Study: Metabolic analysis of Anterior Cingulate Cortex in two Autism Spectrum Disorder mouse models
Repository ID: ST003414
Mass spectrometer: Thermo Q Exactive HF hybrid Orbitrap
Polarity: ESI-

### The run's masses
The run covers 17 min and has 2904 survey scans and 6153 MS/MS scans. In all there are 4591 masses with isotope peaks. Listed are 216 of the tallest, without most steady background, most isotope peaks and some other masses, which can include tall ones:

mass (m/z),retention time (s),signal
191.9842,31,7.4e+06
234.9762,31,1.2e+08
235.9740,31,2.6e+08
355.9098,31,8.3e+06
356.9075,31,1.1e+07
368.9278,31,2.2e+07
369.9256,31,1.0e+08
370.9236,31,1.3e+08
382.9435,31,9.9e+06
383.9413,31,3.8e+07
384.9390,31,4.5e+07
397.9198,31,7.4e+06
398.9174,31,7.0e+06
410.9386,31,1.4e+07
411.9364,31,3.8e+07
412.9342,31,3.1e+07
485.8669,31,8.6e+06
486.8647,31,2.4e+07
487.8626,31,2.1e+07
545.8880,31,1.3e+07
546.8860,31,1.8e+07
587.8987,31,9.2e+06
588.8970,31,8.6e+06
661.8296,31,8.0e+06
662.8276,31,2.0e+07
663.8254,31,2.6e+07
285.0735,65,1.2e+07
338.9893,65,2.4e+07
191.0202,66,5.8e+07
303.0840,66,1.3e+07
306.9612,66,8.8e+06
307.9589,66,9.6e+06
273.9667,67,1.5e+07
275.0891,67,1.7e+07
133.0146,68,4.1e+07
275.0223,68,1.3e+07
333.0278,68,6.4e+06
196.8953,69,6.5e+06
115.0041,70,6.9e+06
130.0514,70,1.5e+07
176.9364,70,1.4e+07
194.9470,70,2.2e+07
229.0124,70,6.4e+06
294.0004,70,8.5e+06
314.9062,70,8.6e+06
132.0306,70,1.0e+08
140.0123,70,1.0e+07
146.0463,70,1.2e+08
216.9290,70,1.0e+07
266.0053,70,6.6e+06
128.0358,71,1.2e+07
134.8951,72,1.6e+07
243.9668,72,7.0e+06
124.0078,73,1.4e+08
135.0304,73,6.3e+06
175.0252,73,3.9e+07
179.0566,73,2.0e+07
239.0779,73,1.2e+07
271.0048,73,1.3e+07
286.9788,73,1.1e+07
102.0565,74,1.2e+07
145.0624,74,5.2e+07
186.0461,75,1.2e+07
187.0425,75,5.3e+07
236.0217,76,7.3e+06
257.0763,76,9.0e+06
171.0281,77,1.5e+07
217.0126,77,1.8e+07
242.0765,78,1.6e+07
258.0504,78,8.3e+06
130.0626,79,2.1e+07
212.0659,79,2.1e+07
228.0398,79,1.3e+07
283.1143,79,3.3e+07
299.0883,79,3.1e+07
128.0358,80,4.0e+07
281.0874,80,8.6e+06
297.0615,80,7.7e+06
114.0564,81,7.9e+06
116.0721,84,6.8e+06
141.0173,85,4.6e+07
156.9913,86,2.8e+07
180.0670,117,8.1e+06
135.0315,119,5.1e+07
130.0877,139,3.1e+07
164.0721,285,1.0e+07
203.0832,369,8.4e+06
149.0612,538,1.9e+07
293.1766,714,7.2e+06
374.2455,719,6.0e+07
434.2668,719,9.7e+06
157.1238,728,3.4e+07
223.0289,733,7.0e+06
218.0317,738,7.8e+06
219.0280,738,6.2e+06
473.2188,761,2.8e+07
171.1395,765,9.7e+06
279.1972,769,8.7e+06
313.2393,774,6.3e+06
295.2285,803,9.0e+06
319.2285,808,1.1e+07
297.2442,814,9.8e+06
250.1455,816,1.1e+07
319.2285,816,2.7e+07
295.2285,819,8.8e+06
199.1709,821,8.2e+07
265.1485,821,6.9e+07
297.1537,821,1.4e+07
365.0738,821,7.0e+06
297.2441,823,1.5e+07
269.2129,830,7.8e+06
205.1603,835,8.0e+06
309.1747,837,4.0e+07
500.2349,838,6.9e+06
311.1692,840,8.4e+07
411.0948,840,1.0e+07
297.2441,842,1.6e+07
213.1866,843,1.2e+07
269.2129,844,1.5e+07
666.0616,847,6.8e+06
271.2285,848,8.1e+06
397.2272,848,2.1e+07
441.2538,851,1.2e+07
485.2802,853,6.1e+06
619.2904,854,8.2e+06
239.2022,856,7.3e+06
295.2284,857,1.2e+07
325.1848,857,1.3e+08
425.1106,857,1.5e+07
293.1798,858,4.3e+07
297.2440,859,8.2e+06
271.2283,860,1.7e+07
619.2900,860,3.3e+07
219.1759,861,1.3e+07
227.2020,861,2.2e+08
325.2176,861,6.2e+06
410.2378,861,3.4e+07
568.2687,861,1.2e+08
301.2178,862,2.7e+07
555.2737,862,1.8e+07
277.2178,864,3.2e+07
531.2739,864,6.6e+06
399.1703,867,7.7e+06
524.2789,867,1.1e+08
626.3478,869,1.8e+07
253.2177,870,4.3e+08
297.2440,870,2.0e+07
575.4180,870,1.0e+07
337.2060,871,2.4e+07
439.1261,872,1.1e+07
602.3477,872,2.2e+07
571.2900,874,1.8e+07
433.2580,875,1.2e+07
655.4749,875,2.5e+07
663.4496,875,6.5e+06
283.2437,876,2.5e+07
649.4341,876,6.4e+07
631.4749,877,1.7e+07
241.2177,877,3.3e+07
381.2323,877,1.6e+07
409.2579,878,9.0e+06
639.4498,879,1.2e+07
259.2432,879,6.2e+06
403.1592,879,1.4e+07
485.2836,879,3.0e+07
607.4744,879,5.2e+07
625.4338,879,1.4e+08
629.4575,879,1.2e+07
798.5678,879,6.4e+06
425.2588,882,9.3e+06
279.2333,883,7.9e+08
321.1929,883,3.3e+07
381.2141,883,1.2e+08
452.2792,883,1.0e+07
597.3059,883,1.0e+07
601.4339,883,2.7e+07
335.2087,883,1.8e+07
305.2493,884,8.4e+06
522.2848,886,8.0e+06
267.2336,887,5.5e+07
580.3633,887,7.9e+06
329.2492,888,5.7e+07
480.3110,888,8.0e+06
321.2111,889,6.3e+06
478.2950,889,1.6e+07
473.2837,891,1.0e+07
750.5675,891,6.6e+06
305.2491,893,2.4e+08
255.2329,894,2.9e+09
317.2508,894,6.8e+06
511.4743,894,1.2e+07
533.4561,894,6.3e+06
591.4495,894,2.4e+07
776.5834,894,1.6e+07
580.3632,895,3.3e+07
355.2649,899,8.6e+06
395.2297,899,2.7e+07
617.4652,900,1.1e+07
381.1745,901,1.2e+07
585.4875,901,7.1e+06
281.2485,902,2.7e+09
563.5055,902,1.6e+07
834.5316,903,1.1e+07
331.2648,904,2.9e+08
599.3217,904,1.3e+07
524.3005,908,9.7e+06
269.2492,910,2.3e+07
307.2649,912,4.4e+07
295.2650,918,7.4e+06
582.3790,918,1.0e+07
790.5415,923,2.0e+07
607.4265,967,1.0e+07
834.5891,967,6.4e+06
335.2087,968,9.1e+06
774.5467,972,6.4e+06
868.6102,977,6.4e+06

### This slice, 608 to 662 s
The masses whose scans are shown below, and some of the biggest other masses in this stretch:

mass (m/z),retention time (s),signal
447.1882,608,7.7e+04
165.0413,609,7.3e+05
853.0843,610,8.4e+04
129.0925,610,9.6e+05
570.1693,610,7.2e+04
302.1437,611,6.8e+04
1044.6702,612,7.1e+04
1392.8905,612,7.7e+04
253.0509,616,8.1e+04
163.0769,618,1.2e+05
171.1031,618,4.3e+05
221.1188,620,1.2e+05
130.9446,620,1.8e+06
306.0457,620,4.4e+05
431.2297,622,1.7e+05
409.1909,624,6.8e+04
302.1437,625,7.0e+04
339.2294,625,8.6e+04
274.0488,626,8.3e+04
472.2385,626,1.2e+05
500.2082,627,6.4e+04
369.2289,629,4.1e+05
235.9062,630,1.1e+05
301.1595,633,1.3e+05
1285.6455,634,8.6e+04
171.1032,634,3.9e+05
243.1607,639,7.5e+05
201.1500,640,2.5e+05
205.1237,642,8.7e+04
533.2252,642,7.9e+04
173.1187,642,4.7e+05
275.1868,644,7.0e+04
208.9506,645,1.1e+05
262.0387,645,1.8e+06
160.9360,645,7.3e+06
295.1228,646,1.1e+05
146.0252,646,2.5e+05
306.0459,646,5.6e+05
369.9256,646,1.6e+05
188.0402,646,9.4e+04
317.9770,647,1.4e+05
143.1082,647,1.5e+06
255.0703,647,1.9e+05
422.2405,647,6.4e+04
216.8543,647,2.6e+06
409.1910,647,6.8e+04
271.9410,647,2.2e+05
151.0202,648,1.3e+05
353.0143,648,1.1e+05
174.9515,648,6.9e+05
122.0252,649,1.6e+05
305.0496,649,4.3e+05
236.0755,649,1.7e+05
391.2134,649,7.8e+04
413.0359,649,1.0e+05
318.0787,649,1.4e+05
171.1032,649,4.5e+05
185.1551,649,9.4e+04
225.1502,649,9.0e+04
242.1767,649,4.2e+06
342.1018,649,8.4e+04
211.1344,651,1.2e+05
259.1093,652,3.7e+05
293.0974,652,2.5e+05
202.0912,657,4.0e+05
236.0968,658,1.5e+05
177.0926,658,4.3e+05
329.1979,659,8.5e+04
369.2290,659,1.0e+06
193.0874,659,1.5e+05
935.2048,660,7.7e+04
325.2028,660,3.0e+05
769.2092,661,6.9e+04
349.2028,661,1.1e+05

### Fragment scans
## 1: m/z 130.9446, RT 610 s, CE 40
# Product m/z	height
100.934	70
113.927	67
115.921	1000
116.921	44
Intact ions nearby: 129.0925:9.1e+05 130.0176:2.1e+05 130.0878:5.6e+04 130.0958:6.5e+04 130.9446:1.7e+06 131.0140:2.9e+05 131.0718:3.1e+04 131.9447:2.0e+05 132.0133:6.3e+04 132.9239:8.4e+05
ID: Likely inorganic or metal-containing ion. Confidence 0.80.

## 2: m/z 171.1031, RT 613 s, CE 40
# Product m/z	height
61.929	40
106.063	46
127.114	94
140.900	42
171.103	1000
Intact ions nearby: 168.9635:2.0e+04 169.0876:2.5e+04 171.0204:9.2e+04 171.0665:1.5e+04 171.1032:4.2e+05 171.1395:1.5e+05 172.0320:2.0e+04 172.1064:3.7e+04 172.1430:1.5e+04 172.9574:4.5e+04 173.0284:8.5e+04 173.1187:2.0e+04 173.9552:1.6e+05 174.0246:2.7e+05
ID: Composition C9H15O3-; not identified further. Confidence 0.96.
Peak assignments: 127.114 C8H15O- (CO2 lost); 171.103 C9H15O3- precursor

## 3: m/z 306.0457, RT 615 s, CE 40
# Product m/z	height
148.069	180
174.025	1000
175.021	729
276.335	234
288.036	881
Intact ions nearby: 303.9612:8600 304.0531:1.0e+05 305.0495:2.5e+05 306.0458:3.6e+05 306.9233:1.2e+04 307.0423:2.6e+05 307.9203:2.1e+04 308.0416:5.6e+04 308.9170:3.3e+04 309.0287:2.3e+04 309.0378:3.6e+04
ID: Losses from the precursor: H2O to 288.036. Candidate ion formulas, none certain: C14H10ClFN3O2-, score 0.26. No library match.

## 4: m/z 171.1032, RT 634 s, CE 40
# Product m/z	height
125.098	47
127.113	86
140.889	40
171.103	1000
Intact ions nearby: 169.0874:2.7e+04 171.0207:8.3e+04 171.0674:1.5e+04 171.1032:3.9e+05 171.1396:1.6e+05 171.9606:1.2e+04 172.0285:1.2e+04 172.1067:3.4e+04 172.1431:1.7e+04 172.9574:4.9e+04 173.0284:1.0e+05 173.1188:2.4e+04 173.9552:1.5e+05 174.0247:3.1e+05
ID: Composition C9H15O3-; not identified further. Confidence 0.99.
Peak assignments: 125.098 C8H13O- (CH2O2 lost); 127.113 C8H15O- (CO2 lost); 171.103 C9H15O3- precursor

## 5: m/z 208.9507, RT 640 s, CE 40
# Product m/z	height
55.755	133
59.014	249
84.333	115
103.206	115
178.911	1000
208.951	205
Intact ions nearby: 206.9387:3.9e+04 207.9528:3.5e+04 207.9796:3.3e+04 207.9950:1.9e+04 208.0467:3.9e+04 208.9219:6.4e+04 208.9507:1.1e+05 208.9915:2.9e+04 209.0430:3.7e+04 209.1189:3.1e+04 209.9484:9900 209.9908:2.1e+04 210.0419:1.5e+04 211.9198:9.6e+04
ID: Likely inorganic or metal-containing ion. This scan alone may not settle the call. Confidence 0.78. The spectrum may be mixed.

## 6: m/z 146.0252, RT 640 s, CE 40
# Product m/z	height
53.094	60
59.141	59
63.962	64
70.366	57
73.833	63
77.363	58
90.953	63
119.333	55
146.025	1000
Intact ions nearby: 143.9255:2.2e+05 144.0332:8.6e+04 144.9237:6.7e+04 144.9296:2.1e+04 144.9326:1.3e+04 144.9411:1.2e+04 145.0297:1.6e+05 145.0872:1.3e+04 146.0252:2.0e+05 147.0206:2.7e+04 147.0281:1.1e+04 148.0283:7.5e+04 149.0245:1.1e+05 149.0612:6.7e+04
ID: Best ion formula, uncertain: C8H4NO2-. This scan alone may not settle the call.

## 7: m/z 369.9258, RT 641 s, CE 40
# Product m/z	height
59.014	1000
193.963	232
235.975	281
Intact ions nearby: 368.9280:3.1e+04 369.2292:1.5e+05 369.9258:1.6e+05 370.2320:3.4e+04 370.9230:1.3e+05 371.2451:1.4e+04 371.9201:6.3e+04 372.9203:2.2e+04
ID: Likely inorganic or metal-containing ion. Confidence 0.80. The spectrum may be mixed.

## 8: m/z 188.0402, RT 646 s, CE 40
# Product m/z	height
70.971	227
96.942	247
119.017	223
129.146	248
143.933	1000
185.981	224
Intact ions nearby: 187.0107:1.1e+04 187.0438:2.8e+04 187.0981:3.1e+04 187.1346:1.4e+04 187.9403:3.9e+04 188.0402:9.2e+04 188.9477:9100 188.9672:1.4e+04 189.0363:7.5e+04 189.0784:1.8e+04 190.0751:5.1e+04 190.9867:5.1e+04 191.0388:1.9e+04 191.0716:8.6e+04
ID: Likely inorganic or metal-containing ion. Confidence 0.65.

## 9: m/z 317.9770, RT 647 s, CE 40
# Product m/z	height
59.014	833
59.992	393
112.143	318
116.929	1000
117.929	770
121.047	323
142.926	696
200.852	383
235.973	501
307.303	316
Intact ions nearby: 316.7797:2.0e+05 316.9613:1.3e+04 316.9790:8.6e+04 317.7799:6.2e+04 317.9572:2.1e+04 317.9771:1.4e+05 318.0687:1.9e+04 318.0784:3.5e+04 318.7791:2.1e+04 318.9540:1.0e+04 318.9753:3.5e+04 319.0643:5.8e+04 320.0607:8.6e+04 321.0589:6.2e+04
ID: Likely inorganic or metal-containing ion. Confidence 0.80.

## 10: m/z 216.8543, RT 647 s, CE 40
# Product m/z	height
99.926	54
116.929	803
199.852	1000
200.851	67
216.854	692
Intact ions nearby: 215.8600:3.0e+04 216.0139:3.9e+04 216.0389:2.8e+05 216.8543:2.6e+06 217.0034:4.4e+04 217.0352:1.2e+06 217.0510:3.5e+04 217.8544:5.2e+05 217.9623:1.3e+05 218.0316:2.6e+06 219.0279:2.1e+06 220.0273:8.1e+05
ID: Likely inorganic or metal-containing ion. Confidence 0.80.

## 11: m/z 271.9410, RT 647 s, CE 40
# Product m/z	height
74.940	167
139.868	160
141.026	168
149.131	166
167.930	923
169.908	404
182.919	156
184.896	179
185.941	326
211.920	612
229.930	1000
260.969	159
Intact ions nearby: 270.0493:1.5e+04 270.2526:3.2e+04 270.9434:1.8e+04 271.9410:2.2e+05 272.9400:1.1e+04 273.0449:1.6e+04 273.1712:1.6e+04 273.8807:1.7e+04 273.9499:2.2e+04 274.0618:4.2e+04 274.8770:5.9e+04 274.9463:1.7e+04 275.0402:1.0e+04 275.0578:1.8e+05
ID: Likely inorganic or metal-containing ion. Confidence 0.80.

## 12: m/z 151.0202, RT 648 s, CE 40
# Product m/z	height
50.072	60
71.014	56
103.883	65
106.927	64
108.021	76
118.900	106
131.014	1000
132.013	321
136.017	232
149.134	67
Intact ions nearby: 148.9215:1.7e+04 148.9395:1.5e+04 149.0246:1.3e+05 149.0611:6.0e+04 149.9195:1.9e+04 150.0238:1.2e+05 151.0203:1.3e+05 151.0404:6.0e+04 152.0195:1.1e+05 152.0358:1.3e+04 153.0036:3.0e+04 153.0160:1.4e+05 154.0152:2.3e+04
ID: Losses from the precursor: HF to 131.014. No formula scored well. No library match.

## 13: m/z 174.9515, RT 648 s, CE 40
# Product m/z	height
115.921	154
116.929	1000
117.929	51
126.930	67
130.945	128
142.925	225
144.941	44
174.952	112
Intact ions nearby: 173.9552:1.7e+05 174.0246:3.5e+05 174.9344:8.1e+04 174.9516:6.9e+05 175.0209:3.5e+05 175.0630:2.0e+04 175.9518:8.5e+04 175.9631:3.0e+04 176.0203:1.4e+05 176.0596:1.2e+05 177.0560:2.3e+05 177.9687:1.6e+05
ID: Likely inorganic or metal-containing ion. Confidence 0.80.

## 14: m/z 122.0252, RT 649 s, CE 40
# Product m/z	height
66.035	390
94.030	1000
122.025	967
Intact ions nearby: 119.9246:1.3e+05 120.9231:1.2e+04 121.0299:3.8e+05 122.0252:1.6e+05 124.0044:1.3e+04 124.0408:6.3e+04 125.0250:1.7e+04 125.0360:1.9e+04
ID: Likely formula C6H5NO2 ([M-H]-, ion C6H4NO2-). Confidence 0.99.
Possible structures for C6H5NO2 [M-H]- (probability): 1H-pyrrole-2,5-dicarbaldehyde, O=Cc1ccc(C=O)[nH]1: 8%; 1H-pyrrole-2,4-dicarbaldehyde, O=Cc1c[nH]c(C=O)c1: 5%; none of these: 87%
Peak assignments: 66.035 C4H4N- (C2O2 lost); 94.030 C5H4NO- (CO lost); 122.025 C6H4NO2- precursor

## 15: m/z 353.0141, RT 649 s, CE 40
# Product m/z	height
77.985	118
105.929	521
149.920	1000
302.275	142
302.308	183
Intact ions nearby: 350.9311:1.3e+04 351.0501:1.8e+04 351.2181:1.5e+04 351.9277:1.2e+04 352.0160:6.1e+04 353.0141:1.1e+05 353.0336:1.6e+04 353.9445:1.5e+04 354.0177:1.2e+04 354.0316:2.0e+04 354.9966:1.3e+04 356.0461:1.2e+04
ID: Likely inorganic or metal-containing ion. Confidence 0.65.

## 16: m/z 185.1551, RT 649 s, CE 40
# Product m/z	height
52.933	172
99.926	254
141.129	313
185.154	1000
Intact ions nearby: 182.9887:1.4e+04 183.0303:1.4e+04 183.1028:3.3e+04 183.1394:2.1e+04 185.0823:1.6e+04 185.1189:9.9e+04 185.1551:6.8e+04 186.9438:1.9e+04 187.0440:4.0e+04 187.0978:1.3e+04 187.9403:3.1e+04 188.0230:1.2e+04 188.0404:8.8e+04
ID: Likely formula C11H22O2 ([M-H]-, ion C11H21O2-). The spectrum may be mixed.

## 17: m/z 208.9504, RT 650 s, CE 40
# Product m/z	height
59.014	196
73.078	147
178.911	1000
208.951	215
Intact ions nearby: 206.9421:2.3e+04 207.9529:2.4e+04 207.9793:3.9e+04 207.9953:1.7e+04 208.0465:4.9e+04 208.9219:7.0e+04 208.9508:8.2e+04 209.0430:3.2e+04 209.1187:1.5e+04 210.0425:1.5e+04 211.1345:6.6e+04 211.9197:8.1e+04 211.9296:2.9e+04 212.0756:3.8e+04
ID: Likely inorganic or metal-containing ion. This scan alone may not settle the call. Confidence 0.78. The spectrum may be mixed.

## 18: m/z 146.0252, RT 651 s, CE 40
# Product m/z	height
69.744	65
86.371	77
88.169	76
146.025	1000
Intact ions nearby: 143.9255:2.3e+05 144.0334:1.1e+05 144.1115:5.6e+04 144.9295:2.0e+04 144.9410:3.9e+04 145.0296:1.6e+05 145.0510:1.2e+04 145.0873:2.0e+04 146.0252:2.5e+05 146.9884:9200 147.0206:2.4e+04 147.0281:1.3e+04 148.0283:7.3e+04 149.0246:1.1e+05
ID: Best ion formula, uncertain: C8H4NO2-. This scan alone may not settle the call.

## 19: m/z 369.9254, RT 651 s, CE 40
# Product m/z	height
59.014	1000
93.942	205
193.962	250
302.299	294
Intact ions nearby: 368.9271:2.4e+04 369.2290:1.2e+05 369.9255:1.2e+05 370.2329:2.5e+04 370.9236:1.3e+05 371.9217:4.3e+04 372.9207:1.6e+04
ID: Likely inorganic or metal-containing ion. This scan alone may not settle the call. Confidence 0.78. The spectrum may be mixed.

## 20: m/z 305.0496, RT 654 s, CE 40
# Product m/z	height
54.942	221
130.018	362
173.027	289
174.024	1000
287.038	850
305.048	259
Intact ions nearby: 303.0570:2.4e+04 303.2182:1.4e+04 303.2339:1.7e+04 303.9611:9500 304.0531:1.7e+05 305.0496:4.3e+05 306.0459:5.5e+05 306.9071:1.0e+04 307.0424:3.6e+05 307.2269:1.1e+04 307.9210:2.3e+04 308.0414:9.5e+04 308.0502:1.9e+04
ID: Level 4: C18H11ClN2O | [M-H]-.

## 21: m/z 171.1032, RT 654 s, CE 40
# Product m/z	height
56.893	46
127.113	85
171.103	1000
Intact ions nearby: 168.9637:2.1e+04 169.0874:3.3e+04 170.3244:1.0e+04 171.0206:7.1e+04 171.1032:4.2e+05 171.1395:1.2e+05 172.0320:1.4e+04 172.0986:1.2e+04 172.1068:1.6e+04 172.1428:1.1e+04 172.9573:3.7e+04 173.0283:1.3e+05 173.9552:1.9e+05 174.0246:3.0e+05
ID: Composition C9H15O3-; not identified further. This scan alone may not settle the call. Confidence 0.96.
Peak assignments: 127.113 C8H15O- (CO2 lost); 171.103 C9H15O3- precursor

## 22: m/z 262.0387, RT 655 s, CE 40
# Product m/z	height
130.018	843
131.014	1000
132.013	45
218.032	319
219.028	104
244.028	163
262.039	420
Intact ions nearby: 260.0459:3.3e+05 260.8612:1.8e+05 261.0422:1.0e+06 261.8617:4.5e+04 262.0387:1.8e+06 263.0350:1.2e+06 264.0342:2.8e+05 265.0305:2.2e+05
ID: Likely metal adduct ion. Confidence 0.60.

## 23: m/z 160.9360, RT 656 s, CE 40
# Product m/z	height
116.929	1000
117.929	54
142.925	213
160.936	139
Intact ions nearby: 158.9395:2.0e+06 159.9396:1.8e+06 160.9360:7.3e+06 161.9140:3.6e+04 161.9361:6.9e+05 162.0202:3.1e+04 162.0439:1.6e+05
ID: Likely inorganic or metal-containing ion. Confidence 0.80.

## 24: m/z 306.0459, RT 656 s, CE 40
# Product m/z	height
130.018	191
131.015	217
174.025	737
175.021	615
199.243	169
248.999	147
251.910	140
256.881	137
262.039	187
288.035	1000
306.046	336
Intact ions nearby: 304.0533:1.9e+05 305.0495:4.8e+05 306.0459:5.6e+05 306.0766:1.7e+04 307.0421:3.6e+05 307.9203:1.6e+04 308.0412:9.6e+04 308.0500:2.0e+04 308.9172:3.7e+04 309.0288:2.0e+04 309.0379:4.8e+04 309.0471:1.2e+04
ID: Losses from the precursor: H2O to 288.035. Candidate ion formulas, none certain: C14H10ClFN3O2-, score 0.18. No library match.

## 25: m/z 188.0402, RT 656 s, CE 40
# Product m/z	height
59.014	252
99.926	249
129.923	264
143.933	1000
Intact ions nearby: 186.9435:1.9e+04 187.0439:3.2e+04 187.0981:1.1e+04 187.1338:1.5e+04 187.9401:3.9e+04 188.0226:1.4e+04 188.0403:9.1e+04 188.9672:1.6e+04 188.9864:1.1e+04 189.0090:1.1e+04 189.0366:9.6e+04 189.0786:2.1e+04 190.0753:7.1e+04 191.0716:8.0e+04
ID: Likely inorganic or metal-containing ion. Confidence 0.65.

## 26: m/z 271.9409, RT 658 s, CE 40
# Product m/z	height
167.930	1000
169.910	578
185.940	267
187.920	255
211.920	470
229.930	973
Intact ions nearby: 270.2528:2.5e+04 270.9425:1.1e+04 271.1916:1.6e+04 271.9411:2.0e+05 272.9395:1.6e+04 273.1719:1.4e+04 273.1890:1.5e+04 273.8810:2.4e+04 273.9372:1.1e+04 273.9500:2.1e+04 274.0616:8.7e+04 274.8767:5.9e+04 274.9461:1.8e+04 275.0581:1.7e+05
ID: Likely inorganic or metal-containing ion. Confidence 0.80.

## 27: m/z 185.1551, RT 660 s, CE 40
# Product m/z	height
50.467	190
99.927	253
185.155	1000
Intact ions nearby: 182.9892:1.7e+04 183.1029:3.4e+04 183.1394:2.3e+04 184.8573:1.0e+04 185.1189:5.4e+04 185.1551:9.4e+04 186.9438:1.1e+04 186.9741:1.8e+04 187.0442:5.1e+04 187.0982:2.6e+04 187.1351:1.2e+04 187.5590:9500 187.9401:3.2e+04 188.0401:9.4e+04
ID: Composition C11H21O2-; not identified further. This scan alone may not settle the call.

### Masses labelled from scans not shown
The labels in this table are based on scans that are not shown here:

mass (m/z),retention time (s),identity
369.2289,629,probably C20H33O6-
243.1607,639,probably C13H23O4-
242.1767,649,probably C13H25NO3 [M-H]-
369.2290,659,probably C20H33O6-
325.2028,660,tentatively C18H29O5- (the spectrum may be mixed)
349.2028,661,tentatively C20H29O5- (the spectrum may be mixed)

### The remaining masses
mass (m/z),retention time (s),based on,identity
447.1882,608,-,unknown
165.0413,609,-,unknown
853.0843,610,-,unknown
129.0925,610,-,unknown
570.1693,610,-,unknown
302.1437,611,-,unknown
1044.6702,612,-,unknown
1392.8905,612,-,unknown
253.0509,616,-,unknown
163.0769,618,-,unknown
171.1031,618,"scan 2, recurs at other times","C9H15O3- (perhaps background, or a peak's tail)"
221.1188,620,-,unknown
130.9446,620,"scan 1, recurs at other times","probably an inorganic or metal-containing ion (perhaps background, or a peak's tail)"
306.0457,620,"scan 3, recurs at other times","unknown (perhaps background, or a peak's tail)"
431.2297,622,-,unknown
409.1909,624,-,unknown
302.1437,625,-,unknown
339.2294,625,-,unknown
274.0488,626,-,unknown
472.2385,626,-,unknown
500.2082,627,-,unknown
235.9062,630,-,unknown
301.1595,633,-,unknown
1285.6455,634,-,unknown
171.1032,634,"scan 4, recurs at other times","C9H15O3- (perhaps background, or a peak's tail)"
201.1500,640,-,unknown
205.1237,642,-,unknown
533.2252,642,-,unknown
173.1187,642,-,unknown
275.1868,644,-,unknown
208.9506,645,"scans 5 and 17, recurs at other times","probably an inorganic or metal-containing ion (perhaps background, or a peak's tail)"
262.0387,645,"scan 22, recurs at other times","probably a metal adduct ion (perhaps background, or a peak's tail)"
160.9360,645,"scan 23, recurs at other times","probably an inorganic or metal-containing ion (perhaps background, or a peak's tail)"
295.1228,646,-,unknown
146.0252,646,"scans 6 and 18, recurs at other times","tentatively C8H4NO2- (perhaps background, or a peak's tail)"
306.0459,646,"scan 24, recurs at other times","unknown (perhaps background, or a peak's tail)"
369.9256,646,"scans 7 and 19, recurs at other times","probably an inorganic or metal-containing ion (perhaps background, or a peak's tail)"
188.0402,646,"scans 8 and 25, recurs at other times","probably an inorganic or metal-containing ion (perhaps background, or a peak's tail)"
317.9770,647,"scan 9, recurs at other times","probably an inorganic or metal-containing ion (perhaps background, or a peak's tail)"
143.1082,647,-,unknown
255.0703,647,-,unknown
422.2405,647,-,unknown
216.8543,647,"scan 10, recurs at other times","probably an inorganic or metal-containing ion (perhaps background, or a peak's tail)"
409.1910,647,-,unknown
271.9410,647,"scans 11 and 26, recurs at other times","probably an inorganic or metal-containing ion (perhaps background, or a peak's tail)"
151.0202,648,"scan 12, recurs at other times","unknown (perhaps background, or a peak's tail)"
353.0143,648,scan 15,probably an inorganic or metal-containing ion
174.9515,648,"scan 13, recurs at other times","probably an inorganic or metal-containing ion (perhaps background, or a peak's tail)"
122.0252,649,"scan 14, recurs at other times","probably C6H5NO2 [M-H]- (perhaps background, or a peak's tail)"
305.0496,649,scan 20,probably C18H11ClN2O [M-H]-
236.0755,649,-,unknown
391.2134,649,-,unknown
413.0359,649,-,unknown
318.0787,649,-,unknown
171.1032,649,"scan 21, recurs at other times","probably C9H15O3- (perhaps background, or a peak's tail)"
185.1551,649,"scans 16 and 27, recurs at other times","probably C11H22O2 [M-H]- (the spectrum may be mixed) (perhaps background, or a peak's tail)"
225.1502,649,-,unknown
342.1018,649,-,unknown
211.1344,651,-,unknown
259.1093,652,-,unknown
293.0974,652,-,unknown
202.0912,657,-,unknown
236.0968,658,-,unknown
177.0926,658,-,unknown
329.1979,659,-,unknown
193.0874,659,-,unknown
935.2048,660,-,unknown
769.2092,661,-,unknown